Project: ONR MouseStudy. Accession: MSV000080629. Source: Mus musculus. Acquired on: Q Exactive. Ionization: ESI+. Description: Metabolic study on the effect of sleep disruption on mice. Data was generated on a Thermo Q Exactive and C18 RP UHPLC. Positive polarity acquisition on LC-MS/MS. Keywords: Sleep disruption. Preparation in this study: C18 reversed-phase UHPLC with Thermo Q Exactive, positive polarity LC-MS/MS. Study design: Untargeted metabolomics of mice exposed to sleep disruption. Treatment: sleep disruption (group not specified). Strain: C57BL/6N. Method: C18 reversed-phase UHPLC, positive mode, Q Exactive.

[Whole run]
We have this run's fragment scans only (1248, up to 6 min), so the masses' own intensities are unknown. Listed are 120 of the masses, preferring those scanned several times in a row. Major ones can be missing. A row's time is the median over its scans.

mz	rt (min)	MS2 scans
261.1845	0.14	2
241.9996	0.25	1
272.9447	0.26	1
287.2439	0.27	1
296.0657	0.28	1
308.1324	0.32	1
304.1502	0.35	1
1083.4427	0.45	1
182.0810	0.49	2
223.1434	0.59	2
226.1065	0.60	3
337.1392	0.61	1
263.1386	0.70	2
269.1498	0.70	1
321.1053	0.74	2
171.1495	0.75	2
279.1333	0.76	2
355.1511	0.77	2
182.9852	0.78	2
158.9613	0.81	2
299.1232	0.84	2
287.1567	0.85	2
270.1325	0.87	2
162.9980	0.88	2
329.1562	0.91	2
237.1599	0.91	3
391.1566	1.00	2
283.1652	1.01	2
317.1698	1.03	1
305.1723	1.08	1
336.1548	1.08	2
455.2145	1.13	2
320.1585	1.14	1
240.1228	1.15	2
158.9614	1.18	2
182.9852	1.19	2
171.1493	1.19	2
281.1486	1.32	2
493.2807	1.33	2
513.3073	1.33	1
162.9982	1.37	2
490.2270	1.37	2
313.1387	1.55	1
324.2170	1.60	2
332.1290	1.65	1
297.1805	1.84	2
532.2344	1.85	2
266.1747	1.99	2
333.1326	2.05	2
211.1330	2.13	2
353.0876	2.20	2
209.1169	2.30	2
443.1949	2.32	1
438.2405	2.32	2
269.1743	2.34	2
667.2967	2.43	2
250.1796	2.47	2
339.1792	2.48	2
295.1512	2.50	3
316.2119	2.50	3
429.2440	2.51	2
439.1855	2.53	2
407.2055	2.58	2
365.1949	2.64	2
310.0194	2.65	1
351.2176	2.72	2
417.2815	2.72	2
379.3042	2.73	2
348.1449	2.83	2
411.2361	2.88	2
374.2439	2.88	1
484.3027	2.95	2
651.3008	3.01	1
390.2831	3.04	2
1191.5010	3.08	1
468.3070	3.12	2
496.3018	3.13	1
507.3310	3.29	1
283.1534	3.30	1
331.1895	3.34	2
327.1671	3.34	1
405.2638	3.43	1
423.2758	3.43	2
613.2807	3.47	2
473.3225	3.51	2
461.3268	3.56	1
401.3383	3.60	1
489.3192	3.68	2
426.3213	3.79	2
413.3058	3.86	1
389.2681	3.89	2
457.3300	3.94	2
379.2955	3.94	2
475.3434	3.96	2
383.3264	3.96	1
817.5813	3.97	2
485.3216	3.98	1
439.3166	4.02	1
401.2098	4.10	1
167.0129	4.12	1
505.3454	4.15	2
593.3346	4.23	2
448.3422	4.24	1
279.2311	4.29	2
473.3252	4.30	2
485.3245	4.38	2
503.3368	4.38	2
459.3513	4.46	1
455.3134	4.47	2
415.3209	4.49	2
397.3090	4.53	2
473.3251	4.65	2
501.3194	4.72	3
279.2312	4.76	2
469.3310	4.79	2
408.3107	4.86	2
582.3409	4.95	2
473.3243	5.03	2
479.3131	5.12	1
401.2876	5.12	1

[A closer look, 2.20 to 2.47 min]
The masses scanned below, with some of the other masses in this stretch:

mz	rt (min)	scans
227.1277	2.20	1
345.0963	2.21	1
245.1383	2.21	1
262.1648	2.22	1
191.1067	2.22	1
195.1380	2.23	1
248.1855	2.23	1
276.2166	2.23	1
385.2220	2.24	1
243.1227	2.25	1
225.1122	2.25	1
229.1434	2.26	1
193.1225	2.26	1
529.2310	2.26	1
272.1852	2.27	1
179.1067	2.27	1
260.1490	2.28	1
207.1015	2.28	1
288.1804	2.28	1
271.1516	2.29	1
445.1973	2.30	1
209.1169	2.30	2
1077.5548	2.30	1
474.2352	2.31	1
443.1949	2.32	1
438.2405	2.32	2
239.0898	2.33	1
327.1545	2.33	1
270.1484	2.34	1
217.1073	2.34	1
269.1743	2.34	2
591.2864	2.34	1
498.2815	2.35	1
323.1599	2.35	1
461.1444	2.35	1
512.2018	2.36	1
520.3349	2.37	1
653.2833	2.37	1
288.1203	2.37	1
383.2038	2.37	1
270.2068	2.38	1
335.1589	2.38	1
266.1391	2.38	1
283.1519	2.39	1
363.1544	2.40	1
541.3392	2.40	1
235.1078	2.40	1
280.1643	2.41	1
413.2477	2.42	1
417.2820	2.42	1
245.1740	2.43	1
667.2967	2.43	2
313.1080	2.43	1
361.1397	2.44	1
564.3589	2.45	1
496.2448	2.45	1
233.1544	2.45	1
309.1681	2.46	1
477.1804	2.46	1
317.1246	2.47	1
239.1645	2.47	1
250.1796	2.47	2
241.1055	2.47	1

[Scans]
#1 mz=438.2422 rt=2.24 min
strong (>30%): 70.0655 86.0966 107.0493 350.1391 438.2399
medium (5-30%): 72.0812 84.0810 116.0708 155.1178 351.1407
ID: Tentatively Lunarine, O=C1CCC23C=CC(=O)NCCCCNCCCNC(=O)C=Cc4ccc(c2c4)OC3C1 or a related isomer (C25H31N3O4, [M+H]+). Confidence 0.56.
Candidates for C25H31N3O4 [M+H]+, with the chance of each:
  Lunarine, O=C1CCC23C=CC(=O)NCCCCNCCCNC(=O)C=Cc4ccc(c2c4)OC3C1, p=0.40
  other, p=0.60
Peak formulas, by exact mass:
  438.2399 C25H32N3O4+ (precursor)
  350.1391 C21H20NO4+ loss of C4H12N2
  155.1178 C8H15N2O+
  116.0708 C5H10NO2+
  107.0493 C7H7O+
  86.0966 C5H12N+
  84.0810 C5H10N+
  72.0812 C4H10N+
  70.0655 C4H8N+

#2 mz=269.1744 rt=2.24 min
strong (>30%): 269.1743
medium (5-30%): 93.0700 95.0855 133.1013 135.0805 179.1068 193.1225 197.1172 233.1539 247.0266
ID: Precursor loses 2 H2O to 233.1539. Small ions: 133.1013 C10H13+, 95.0855 C7H11+, 93.0700 C7H9+. No formula scored well. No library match.

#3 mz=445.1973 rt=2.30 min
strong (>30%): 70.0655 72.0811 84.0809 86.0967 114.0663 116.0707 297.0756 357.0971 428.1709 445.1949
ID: Precursor loses NH3 to 428.1709. Small ions: 116.0707 C5H10NO2+, 86.0967 C5H12N+, 84.0809 C5H10N+, 72.0811 C4H10N+, 70.0655 C4H8N+. Possible markers: 86.0967 (leucine or isoleucine immonium), 84.0809 (lysine or pipecolate immonium), 70.0655 (proline immonium). No formula scored well. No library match.

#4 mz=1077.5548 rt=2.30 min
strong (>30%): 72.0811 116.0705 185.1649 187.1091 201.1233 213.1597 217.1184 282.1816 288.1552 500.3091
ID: Small ions: 116.0705 C5H10NO2+, 72.0811 C4H10N+. No formula scored well. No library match.

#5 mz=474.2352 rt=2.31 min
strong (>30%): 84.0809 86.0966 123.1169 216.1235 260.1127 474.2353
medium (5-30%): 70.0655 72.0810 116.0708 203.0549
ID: Small ions: 123.1169 C9H15+, 116.0708 C5H10NO2+, 86.0966 C5H12N+, 84.0809 C5H10N+, 72.0810 C4H10N+, 70.0655 C4H8N+. Possible markers: 86.0966 (leucine or isoleucine immonium), 84.0809 (lysine or pipecolate immonium), 70.0655 (proline immonium). Tentative formulas, best first: C22H36NO10+, score 0.18. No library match.

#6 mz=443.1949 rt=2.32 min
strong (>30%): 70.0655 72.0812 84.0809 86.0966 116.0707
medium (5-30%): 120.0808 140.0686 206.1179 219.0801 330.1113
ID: Best ion formula, uncertain: C25H28N2NaO4+. This ion alone may not settle the call. Confidence 0.59.
Peak formulas, by exact mass:
  219.0801 C16H11O+
  206.1179 C12H16NO2+
  140.0686 C5H11NNaO2+
  120.0808 C8H10N+
  116.0707 C5H10NO2+
  86.0966 C5H12N+
  84.0809 C5H10N+
  72.0812 C4H10N+
  70.0655 C4H8N+

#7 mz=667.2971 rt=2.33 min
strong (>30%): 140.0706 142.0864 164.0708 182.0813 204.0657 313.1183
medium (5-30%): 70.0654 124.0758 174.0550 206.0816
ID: Best ion formula, uncertain: C34H43N4O10+. Confidence 0.59.
Peak formulas, by exact mass:
  313.1183 C17H17N2O4+
  206.0816 C11H12NO3+
  204.0657 C11H10NO3+
  182.0813 C9H12NO3+
  174.0550 C10H8NO2+
  164.0708 C9H10NO2+
  142.0864 C7H12NO2+
  140.0706 C7H10NO2+
  124.0758 C7H10NO+
  70.0654 C4H8N+

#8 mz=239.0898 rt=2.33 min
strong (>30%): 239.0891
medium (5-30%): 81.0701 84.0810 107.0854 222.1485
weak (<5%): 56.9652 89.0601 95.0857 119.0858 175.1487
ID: Small ions: 119.0858 C9H11+, 107.0854 C8H11+, 95.0857 C7H11+, 89.0601 C4H9O2+, 84.0810 C5H10N+, 81.0701 C6H9+. Possible markers: 89.0601 (polyethylene glycol unit), 84.0810 (lysine or pipecolate immonium). No formula scored well. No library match.

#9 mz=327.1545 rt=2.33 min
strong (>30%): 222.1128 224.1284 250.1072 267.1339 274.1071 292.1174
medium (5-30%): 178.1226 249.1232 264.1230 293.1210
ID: Best ion formula, uncertain: C15H23N2O6+. Confidence 0.52.
Peak formulas, by exact mass:
  292.1174 C15H18NO5+ loss of H2O + NH3
  274.1071 C15H16NO4+ loss of 2 H2O + NH3
  267.1339 C13H19N2O4+ loss of C2H4O2
  264.1230 C14H18NO4+ loss of CH5NO2
  250.1072 C13H16NO4+ loss of C2H7NO2
  249.1232 C13H17N2O3+ loss of C2H6O3
  224.1284 C12H18NO3+ loss of C3H5NO3
  222.1128 C12H16NO3+ loss of C3H7NO3
  178.1226 C11H16NO+ loss of C4H7NO5

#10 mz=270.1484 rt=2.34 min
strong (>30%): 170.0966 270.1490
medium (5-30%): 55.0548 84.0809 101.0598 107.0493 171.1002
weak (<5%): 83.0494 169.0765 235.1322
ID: C17H20NO2+; most likely C17H19NO2 as [M+H]+. No structure assigned. Confidence 0.82.
Candidates for C17H20NO2 [M]+, with the chance of each:
  O=C(O)CCCC[n+]1cccc(Cc2ccccc2)c1 (in silico), p=0.06
  O=C(O)CCCC[n+]1ccc(Cc2ccccc2)cc1 (in silico), p=0.06
  other, p=0.88
Peak formulas, by exact mass:
  270.1490 C17H20NO2+ (precursor)
  170.0966 C12H12N+ loss of C5H8O2
  107.0493 C7H7O+ loss of C10H13NO
  101.0598 C5H9O2+ loss of C12H11N
  84.0809 C5H10N+ loss of C12H10O2
  83.0494 C5H7O+ loss of C12H13NO
  55.0548 C4H7+

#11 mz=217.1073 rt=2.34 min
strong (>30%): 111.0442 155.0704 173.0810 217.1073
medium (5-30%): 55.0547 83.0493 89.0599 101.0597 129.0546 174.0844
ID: Tentatively Lactone G (AA-DEG), O=C1CCCCC(=O)OCCOCCO1 (C10H16O5, [M+H]+). Confidence 0.62.
Candidates for C10H16O5 [M+H]+, with the chance of each:
  Lactone G (AA-DEG), O=C1CCCCC(=O)OCCOCCO1, p=0.62
  other, p=0.38
Peak formulas, by exact mass:
  217.1073 C10H17O5+ (precursor)
  173.0810 C8H13O4+ loss of C2H4O
  155.0704 C8H11O3+ loss of C2H6O2
  129.0546 C6H9O3+ loss of C4H8O2
  111.0442 C6H7O2+ loss of C4H10O3
  101.0597 C5H9O2+ loss of C5H8O3
  89.0599 C4H9O2+ loss of C6H8O3
  83.0493 C5H7O+ loss of C5H10O4
  55.0547 C4H7+ loss of C6H10O5

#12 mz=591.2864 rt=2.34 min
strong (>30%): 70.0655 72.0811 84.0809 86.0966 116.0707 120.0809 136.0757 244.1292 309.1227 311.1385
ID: Small ions: 120.0809 C8H10N+, 116.0707 C5H10NO2+, 86.0966 C5H12N+, 84.0809 C5H10N+, 72.0811 C4H10N+, 70.0655 C4H8N+. Possible markers: 120.0809 (phenylalanine immonium), 86.0966 (leucine or isoleucine immonium), 84.0809 (lysine or pipecolate immonium). No formula scored well. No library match.

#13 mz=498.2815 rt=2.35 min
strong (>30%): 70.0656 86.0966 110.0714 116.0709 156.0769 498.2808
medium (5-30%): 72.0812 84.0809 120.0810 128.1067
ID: Tentative formulas, best first: C24H40N3O8+, score 0.52. Top candidate: [M+H]+ of C24H39N3O8. Assuming C24H40N3O8+: peaks explained: 156.0769 C6H10N3O2+, 128.1067 C7H14NO+, 120.0810 C8H10N+, 116.0709 C5H10NO2+, 110.0714 C5H8N3+, 86.0966 C5H12N+, 84.0809 C5H10N+, 72.0812 C4H10N+, 70.0656 C4H8N+. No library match.

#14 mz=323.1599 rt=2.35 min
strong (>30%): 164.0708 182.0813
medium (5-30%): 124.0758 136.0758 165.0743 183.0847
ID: Best ion formula, uncertain: C16H23N2O5+. Confidence 0.51.
Peak formulas, by exact mass:
  182.0813 C9H12NO3+ loss of C7H11NO2
  164.0708 C9H10NO2+ loss of C7H13NO3
  136.0758 C8H10NO+ loss of C8H13NO4
  124.0758 C7H10NO+ loss of C9H13NO4

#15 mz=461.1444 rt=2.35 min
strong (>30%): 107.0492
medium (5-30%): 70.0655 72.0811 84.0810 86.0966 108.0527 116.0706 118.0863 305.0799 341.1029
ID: Small ions: 118.0863 C5H12NO2+, 116.0706 C5H10NO2+, 86.0966 C5H12N+, 84.0810 C5H10N+, 72.0811 C4H10N+, 70.0655 C4H8N+. No formula scored well. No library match.

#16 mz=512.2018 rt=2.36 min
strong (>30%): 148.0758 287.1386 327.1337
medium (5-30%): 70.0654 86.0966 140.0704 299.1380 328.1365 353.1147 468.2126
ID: Best ion formula, uncertain: C26H30N3O8+. Confidence 0.75.
Peak formulas, by exact mass:
  468.2126 C25H30N3O6+ loss of CO2
  353.1147 C19H17N2O5+ loss of C7H13NO3
  327.1337 C18H19N2O4+ loss of C8H11NO4
  299.1380 C17H19N2O3+
  287.1386 C16H19N2O3+
  148.0758 C9H10NO+
  140.0704 C7H10NO2+
  86.0966 C5H12N+
  70.0654 C4H8N+

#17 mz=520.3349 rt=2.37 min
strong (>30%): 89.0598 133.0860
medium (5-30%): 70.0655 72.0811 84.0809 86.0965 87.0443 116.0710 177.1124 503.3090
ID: The ion is C22H50NO12+. Confidence 0.98. Likely class: Organooxygen compounds.
Peak formulas, by exact mass:
  503.3090 C22H47O12+ loss of NH3
  177.1124 C8H17O4+
  133.0860 C6H13O3+
  89.0598 C4H9O2+
  87.0443 C4H7O2+

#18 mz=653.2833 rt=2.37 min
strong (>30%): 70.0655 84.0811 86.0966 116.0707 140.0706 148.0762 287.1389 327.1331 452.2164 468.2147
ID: Small ions: 116.0707 C5H10NO2+, 86.0966 C5H12N+, 84.0811 C5H10N+, 70.0655 C4H8N+. Possible markers: 86.0966 (leucine or isoleucine immonium), 84.0811 (lysine or pipecolate immonium), 70.0655 (proline immonium). Tentative formulas, best first: C36H40F3N2O6+, score 0.39. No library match.

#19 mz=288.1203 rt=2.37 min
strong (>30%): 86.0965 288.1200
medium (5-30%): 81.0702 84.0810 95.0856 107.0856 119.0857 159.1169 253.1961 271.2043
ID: C14H19NNaO4+; most likely C14H19NO4 as [M+Na]+. No structure assigned. This ion alone may not settle the call. Confidence 0.87.
Peak formulas, by exact mass:
  288.1200 C14H19NNaO4+ (precursor)
  159.1169 C12H15+ loss of C2H4NNaO4
  119.0857 C9H11+ loss of C5H8NNaO4
  107.0856 C8H11+ loss of C6H8NNaO4
  95.0856 C7H11+ loss of C7H8NNaO4
  86.0965 C5H12N+
  84.0810 C5H10N+
  81.0702 C6H9+

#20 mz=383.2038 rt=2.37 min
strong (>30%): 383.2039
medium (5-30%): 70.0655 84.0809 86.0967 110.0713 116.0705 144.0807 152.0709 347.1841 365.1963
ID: Precursor loses 2 H2O to 347.1841. Small ions: 144.0807 C10H10N+, 116.0705 C5H10NO2+, 86.0967 C5H12N+, 84.0809 C5H10N+, 70.0655 C4H8N+. Possible markers: 86.0967 (leucine or isoleucine immonium), 84.0809 (lysine or pipecolate immonium), 70.0655 (proline immonium). No formula scored well. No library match.

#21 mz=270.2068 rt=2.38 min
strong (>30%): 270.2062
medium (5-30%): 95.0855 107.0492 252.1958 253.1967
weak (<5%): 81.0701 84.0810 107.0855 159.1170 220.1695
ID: The ion is C15H28NO3+. Confidence 1.00.
Peak formulas, by exact mass:
  270.2062 C15H28NO3+ (precursor)
  252.1958 C15H26NO2+ loss of H2O
  220.1695 C14H22NO+
  159.1170 C12H15+
  107.0855 C8H11+ loss of C7H17NO3
  107.0492 C7H7O+
  95.0855 C7H11+ loss of C8H17NO3
  84.0810 C5H10N+ loss of C10H18O3
  81.0701 C6H9+ loss of C9H19NO3

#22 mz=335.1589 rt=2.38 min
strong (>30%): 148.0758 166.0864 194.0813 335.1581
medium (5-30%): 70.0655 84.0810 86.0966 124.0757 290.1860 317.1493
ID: Best ion formula, uncertain: C17H23N2O5+. A better scan would help confirm this. Confidence 0.75.
Peak formulas, by exact mass:
  335.1581 C17H23N2O5+ (precursor)
  317.1493 C17H21N2O4+ loss of H2O
  194.0813 C10H12NO3+ loss of C7H11NO2
  166.0864 C9H12NO2+ loss of C8H11NO3
  148.0758 C9H10NO+ loss of C8H13NO4
  124.0757 C7H10NO+
  86.0966 C5H12N+
  84.0810 C5H10N+
  70.0655 C4H8N+

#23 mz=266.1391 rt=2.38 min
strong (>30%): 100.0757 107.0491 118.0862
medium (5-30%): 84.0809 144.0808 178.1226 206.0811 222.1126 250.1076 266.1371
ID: Comes out with scan 19, and together they fit one molecule, C14H19NO4, as [M+Na]+ there and [M+H]+ here. So this ion is probably C14H20NO4+.
Peak formulas, by exact mass:
  266.1371 C14H20NO4+ (precursor)
  250.1076 C13H16NO4+ loss of CH4
  222.1126 C12H16NO3+ loss of C2H4O
  206.0811 C11H12NO3+ loss of C3H8O
  178.1226 C11H16NO+ loss of C3H4O3
  144.0808 C10H10N+ loss of C4H10O4
  118.0862 C5H12NO2+ loss of C9H8O2
  107.0491 C7H7O+ loss of C7H13NO3
  100.0757 C5H10NO+ loss of C9H10O3
  84.0809 C5H10N+ loss of C9H10O4

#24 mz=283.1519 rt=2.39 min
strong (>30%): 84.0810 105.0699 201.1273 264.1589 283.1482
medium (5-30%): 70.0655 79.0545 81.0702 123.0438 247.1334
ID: Small ions: 105.0699 C8H9+, 84.0810 C5H10N+, 81.0702 C6H9+, 79.0545 C6H7+, 70.0655 C4H8N+. Possible markers: 84.0810 (lysine or pipecolate immonium), 70.0655 (proline immonium). No formula scored well. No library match.

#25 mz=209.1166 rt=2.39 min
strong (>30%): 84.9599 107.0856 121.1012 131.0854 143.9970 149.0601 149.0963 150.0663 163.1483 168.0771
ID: Precursor loses C2H4O2 to 149.0963. Small ions: 131.0854 C10H11+, 107.0856 C8H11+. No formula scored well. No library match.

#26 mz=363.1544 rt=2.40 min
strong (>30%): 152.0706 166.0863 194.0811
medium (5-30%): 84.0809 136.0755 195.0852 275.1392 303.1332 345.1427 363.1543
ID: Best ion formula, uncertain: C18H23N2O6+. Confidence 0.50.
Peak formulas, by exact mass:
  363.1543 C18H23N2O6+ (precursor)
  345.1427 C18H21N2O5+ loss of H2O
  303.1332 C16H19N2O4+ loss of C2H4O2
  275.1392 C15H19N2O3+ loss of C3H4O3
  194.0811 C10H12NO3+ loss of C8H11NO3
  166.0863 C9H12NO2+ loss of C9H11NO4
  152.0706 C8H10NO2+
  136.0755 C8H10NO+
  84.0809 C5H10N+

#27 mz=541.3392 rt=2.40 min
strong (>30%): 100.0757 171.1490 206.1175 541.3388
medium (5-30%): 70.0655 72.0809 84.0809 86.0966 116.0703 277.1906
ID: Best ion formula, uncertain: C30H45N4O5+. Confidence 0.68.
Candidates for C30H44N4O5 [M+H]+, with the chance of each:
  CC(=O)NCCCNCCCCN(CCCNC(=O)CCc1ccc(O)cc1)C(=O)CCc1ccc(O)cc1 (in silico), p=0.11
  other, p=0.89
Peak formulas, by exact mass:
  541.3388 C30H45N4O5+ (precursor)
  277.1906 C16H25N2O2+
  206.1175 C12H16NO2+
  171.1490 C9H19N2O+
  116.0703 C5H10NO2+
  100.0757 C5H10NO+
  86.0966 C5H12N+
  84.0809 C5H10N+
  72.0809 C4H10N+
  70.0655 C4H8N+

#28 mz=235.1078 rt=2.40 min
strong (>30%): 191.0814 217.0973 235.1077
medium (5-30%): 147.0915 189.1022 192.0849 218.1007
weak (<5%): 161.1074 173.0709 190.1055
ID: The ion is C12H15N2O3+. Confidence 1.00.
Peak formulas, by exact mass:
  235.1077 C12H15N2O3+ (precursor)
  217.0973 C12H13N2O2+ loss of H2O
  191.0814 C10H11N2O2+ loss of C2H4O
  189.1022 C11H13N2O+ loss of CH2O2
  173.0709 C10H9N2O+ loss of C2H6O2
  161.1074 C10H13N2+ loss of C2H2O3
  147.0915 C9H11N2+ loss of C3H4O3

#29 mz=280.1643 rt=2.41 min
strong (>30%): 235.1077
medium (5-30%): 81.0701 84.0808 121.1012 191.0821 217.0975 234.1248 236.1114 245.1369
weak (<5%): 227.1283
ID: Best ion formula, uncertain: C14H22N3O3+. Confidence 0.66.
Peak formulas, by exact mass:
  235.1077 C12H15N2O3+ loss of C2H7N
  217.0975 C12H13N2O2+
  191.0821 C10H11N2O2+ loss of C4H11NO
  84.0808 C5H10N+ loss of C9H12N2O3
  81.0701 C6H9+ loss of C8H13N3O3

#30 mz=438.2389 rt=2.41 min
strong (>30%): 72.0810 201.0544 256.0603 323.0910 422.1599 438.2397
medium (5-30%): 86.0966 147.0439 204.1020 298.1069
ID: C25H32N3O4+; most likely C25H31N3O4 as [M+H]+. No structure assigned. A better scan would help confirm this. Confidence 0.89.
Candidates for C25H31N3O4 [M+H]+, with the chance of each:
  Lunarine, O=C1CCC23C=CC(=O)NCCCCNCCCNC(=O)C=Cc4ccc(c2c4)OC3C1, p=0.17
  Dicoumaroyl Spermidine, O=C(C=Cc1ccc(O)cc1)NCCCCNCCCNC(=O)C=Cc1ccc(O)cc1, p=0.13
  O=C1CCC23C=CC(=O)NCCCNCCCCNC(=O)C=Cc4ccc(c2c4)OC3C1, p=0.03
  other, p=0.67
Peak formulas, by exact mass:
  438.2397 C25H32N3O4+ (precursor)
  298.1069 C17H16NO4+ loss of C8H16N2
  256.0603 C14H10NO4+ loss of C11H22N2
  204.1020 C12H14NO2+
  201.0544 C12H9O3+
  147.0439 C9H7O2+
  86.0966 C5H12N+
  72.0810 C4H10N+

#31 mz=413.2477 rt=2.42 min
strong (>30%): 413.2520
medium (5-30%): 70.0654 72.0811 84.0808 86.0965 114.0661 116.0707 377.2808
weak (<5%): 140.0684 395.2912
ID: Small ions: 116.0707 C5H10NO2+, 86.0965 C5H12N+, 84.0808 C5H10N+, 72.0811 C4H10N+, 70.0654 C4H8N+. Possible markers: 86.0965 (leucine or isoleucine immonium), 84.0808 (lysine or pipecolate immonium), 70.0654 (proline immonium). No formula scored well. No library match.

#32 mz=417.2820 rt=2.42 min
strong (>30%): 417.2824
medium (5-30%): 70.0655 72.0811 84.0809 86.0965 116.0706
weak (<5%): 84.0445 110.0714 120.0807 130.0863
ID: Small ions: 120.0807 C8H10N+, 116.0706 C5H10NO2+, 86.0965 C5H12N+, 84.0809 C5H10N+, 84.0445 C4H6NO+, 72.0811 C4H10N+, 70.0655 C4H8N+. Possible markers: 120.0807 (phenylalanine immonium), 86.0965 (leucine or isoleucine immonium), 84.0809 (lysine or pipecolate immonium). No formula scored well. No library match.

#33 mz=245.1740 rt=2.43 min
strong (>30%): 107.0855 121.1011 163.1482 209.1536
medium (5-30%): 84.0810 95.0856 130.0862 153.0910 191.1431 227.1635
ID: Precursor loses H2O to 227.1635, 2 H2O to 209.1536, 3 H2O to 191.1431. Small ions: 95.0856 C7H11+, 84.0810 C5H10N+. Possible markers: 84.0810 (lysine or pipecolate immonium). No formula scored well. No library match.

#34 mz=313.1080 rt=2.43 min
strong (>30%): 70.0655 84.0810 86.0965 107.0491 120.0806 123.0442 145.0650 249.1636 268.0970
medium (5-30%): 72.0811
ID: Small ions: 120.0806 C8H10N+, 86.0965 C5H12N+, 84.0810 C5H10N+, 72.0811 C4H10N+, 70.0655 C4H8N+. Possible markers: 120.0806 (phenylalanine immonium), 86.0965 (leucine or isoleucine immonium), 84.0810 (lysine or pipecolate immonium). No formula scored well. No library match.

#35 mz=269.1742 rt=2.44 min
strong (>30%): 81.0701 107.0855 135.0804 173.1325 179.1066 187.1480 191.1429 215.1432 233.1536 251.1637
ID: The ion is C15H25O4+. Confidence 1.00.
Peak formulas, by exact mass:
  251.1637 C15H23O3+ loss of H2O
  233.1536 C15H21O2+ loss of 2 H2O
  215.1432 C15H19O+ loss of 3 H2O
  191.1429 C13H19O+ loss of C2H6O3
  187.1480 C14H19+
  179.1066 C11H15O2+ loss of C4H10O2
  173.1325 C13H17+
  135.0804 C9H11O+ loss of C6H14O3
  107.0855 C8H11+ loss of C7H14O4
  81.0701 C6H9+ loss of C9H16O4

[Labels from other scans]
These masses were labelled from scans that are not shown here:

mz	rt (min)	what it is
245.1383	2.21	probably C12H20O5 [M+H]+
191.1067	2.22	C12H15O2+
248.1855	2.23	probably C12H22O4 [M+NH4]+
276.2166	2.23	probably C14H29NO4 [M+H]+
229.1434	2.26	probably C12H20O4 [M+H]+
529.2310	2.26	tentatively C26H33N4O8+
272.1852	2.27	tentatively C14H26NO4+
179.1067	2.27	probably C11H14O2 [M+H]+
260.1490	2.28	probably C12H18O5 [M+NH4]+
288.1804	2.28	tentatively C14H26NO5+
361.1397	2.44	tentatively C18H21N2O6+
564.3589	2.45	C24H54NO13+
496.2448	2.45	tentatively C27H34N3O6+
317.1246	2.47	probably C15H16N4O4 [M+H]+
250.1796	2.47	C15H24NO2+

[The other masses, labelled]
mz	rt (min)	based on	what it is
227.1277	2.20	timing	probably [M+H-H2O]+ of the molecule that gives 245.1383 (C12H20O5)
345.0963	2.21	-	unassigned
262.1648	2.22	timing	probably [M+NH4]+ of the molecule that gives 245.1383 (C12H20O5)
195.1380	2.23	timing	probably [M+H-2H2O]+ of the molecule that gives 248.1855 (C12H22O4)
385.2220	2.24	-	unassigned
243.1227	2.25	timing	probably [M+H]+ of the molecule that gives 260.1490 (C12H18O5)
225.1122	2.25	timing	probably [M+H-H2O]+ of the molecule that gives 260.1490 (C12H18O5)
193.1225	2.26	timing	probably [M+H-2H2O]+ of the molecule that gives 229.1434 (C12H20O4)
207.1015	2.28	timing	probably [M+H-2H2O]+ of the molecule that gives 260.1490 (C12H18O5)
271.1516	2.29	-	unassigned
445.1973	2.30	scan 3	unassigned
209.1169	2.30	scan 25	unassigned
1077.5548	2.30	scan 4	unassigned
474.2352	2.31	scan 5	unassigned
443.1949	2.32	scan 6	tentatively C25H28N2NaO4+
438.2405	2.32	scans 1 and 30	tentatively Lunarine or an isomer, C25H31N3O4 [M+H]+
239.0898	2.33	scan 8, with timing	probably [M+Na]+ of the molecule that gives 217.1073 (tentatively Lactone G (AA-DEG)), usually a lab contaminant
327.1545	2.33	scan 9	tentatively C15H23N2O6+
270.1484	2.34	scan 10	probably C17H19NO2 [M+H]+
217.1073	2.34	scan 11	tentatively Lactone G (AA-DEG), C10H16O5 [M+H]+, usually a lab contaminant
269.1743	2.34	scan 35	C15H25O4+
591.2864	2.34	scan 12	unassigned
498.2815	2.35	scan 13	unassigned
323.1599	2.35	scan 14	tentatively C16H23N2O5+
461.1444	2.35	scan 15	unassigned
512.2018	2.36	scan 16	tentatively C26H30N3O8+
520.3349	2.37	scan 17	C22H50NO12+
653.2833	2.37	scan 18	unassigned
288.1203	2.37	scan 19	probably C14H19NO4 [M+Na]+
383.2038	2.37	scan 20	unassigned
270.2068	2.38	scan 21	C15H28NO3+
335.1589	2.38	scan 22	tentatively C17H23N2O5+
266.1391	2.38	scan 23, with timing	probably [M+H]+ of the molecule that gives 288.1203 (C14H19NO4)
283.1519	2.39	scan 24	unassigned
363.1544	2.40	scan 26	tentatively C18H23N2O6+
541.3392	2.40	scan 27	tentatively C30H45N4O5+
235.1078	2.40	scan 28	C12H15N2O3+
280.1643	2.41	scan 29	tentatively C14H22N3O3+
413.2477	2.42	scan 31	unassigned
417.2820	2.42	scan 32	unassigned
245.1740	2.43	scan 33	unassigned
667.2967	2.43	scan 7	tentatively C34H43N4O10+
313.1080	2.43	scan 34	unassigned
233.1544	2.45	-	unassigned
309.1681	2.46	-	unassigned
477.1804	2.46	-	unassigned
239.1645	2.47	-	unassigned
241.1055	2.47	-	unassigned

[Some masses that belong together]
- At 2.21 min, 3 masses probably come from one molecule, C12H20O5: 245.1383 [M+H]+, 262.1648 [M+NH4]+ and 227.1277 [M+H-H2O]+.
- At 2.23 min, 2 masses probably come from one molecule, C12H22O4: 248.1855 [M+NH4]+ and 195.1380 [M+H-2H2O]+.
- At 2.26 min, 2 masses probably come from one molecule, C12H20O4: 229.1434 [M+H]+ and 193.1225 [M+H-2H2O]+.
- At 2.28 min, 4 masses probably come from one molecule, C12H18O5: 260.1490 [M+NH4]+, 243.1227 [M+H]+, 225.1122 [M+H-H2O]+ and 207.1015 [M+H-2H2O]+.
- At 2.34 min, 2 masses probably come from one molecule, tentatively Lactone G (AA-DEG) (C10H16O5), usually a lab contaminant: 217.1073 [M+H]+ and 239.0898 [M+Na]+.
- At 2.37 min, 2 masses probably come from one molecule, C14H19NO4: 288.1203 [M+Na]+ and 266.1391 [M+H]+.